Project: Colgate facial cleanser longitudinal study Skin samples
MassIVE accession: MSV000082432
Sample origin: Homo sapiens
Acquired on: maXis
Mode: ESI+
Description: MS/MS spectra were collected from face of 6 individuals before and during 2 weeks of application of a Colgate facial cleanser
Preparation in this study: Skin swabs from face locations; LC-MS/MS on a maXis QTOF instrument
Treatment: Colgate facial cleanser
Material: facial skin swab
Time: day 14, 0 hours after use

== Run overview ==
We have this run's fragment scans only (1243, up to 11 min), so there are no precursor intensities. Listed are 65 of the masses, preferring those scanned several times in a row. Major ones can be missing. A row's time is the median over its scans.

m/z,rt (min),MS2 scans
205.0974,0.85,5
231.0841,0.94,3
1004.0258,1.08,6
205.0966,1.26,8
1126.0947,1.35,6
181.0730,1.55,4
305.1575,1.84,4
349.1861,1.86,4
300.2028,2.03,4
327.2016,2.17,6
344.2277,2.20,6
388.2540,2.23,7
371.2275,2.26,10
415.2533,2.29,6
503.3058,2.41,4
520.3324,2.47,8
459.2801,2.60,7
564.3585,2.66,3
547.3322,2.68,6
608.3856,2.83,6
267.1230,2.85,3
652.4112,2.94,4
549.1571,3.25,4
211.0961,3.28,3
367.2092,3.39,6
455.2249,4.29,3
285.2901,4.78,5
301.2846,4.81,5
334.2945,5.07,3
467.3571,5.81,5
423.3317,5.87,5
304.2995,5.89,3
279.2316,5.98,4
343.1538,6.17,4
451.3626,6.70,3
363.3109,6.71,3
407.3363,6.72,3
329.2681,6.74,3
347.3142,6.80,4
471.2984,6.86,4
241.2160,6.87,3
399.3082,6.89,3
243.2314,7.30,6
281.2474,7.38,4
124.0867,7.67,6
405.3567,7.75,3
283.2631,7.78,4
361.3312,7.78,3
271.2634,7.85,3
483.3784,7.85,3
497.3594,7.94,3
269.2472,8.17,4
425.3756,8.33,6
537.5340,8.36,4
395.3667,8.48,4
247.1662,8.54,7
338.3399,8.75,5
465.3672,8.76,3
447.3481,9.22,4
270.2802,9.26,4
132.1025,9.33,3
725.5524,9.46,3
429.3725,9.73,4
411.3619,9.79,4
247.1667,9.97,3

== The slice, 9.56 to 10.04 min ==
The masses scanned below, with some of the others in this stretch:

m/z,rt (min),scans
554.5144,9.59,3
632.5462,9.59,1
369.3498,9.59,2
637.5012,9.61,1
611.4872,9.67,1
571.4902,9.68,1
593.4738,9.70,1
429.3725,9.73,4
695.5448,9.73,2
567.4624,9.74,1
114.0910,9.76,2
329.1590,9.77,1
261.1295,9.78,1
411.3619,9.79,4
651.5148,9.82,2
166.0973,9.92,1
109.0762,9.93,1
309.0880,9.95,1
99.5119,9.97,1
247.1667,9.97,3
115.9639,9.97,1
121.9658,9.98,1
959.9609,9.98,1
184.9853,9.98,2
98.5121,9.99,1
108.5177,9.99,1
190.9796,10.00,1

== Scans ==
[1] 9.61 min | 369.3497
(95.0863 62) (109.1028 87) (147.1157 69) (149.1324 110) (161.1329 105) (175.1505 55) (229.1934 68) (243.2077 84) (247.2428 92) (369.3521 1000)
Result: Ion formula C27H45+; adduct and structure open.

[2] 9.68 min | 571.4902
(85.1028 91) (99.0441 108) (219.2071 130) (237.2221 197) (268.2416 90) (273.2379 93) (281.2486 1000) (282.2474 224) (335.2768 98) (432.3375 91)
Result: Ion formula probably C34H67O6+. Estimated probability 0.61.
Annotated peaks:
- 99.0441 C5H7O2+
- 237.2221 C16H29O+
- 281.2486 C18H33O2+
- 335.2768 C18H39O5+

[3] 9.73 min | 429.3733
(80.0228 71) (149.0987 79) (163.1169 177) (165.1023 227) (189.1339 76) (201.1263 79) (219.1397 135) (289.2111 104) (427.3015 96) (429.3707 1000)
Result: Ion formula C29H49O2+; adduct and structure open. This scan alone may not settle the call.

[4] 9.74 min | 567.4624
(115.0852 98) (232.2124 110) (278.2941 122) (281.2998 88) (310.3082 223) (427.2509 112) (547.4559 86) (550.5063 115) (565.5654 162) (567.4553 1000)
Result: Losses from the precursor: HF to 547.4559. By mass alone: 115.0852 C5H11N2O+.

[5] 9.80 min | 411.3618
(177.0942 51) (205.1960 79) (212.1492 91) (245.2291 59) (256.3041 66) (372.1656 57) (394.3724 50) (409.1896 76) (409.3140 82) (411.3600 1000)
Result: Ion formula probably C29H47O+. This scan alone may not settle the call.

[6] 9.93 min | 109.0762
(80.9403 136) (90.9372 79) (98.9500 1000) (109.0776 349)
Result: Ion formula probably C6H9N2+. This scan alone may not settle the call. Much of the strong signal is not assigned to this ion.

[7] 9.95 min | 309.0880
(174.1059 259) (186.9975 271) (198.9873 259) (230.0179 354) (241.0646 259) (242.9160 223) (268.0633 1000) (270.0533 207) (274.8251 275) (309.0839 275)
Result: Ion formula probably C17H14ClN4+. This scan alone may not settle the call. Much of the strong signal is not assigned to this ion.

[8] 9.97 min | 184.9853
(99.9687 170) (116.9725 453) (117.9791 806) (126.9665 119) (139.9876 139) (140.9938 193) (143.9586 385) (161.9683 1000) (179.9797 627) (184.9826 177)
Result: Reads as inorganic or metal-containing ion. Estimated probability 0.80.

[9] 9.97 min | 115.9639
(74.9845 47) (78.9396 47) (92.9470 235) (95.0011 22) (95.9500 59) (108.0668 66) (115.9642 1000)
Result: Reads as inorganic or metal-containing ion. Estimated probability 0.80.

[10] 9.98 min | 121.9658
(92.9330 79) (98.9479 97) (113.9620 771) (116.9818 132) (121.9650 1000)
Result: Reads as inorganic or metal-containing ion. This scan alone may not settle the call. Estimated probability 0.73.

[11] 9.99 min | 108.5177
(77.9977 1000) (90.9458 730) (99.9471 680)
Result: Reads as inorganic or metal-containing ion. Estimated probability 0.80.

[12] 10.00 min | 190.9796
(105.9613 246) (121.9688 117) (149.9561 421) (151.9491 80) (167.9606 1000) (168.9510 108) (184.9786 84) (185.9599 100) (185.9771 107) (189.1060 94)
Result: Reads as inorganic or metal-containing ion. Estimated probability 0.80.

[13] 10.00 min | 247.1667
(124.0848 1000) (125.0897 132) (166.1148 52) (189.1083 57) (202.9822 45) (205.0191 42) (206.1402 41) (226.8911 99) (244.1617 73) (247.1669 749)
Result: Ion formula C12H19N6+; adduct and structure open. This scan alone may not settle the call. Much of the strong signal is not assigned to this ion.

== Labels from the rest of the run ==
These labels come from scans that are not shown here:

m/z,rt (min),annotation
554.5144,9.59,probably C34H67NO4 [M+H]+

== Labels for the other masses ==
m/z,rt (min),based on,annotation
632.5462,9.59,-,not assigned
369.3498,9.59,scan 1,probably C27H45+
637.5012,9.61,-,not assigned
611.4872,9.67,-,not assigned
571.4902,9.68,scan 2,tentatively C34H67O6+
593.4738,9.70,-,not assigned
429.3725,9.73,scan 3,probably C29H49O2+
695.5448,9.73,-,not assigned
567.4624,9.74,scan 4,not assigned
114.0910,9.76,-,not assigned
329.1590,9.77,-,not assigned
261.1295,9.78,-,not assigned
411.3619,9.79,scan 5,tentatively C29H47O+
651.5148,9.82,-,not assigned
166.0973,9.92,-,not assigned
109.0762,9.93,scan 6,tentatively C6H9N2+ (the spectrum may be mixed)
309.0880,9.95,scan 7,tentatively C17H14ClN4+ (the spectrum may be mixed)
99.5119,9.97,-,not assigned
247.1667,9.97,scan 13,probably C12H19N6+ (the spectrum may be mixed)
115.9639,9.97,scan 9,probably an inorganic or metal-containing ion
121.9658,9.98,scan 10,probably an inorganic or metal-containing ion
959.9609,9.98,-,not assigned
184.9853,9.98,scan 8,probably an inorganic or metal-containing ion
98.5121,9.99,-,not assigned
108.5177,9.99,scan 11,probably an inorganic or metal-containing ion
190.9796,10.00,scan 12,probably an inorganic or metal-containing ion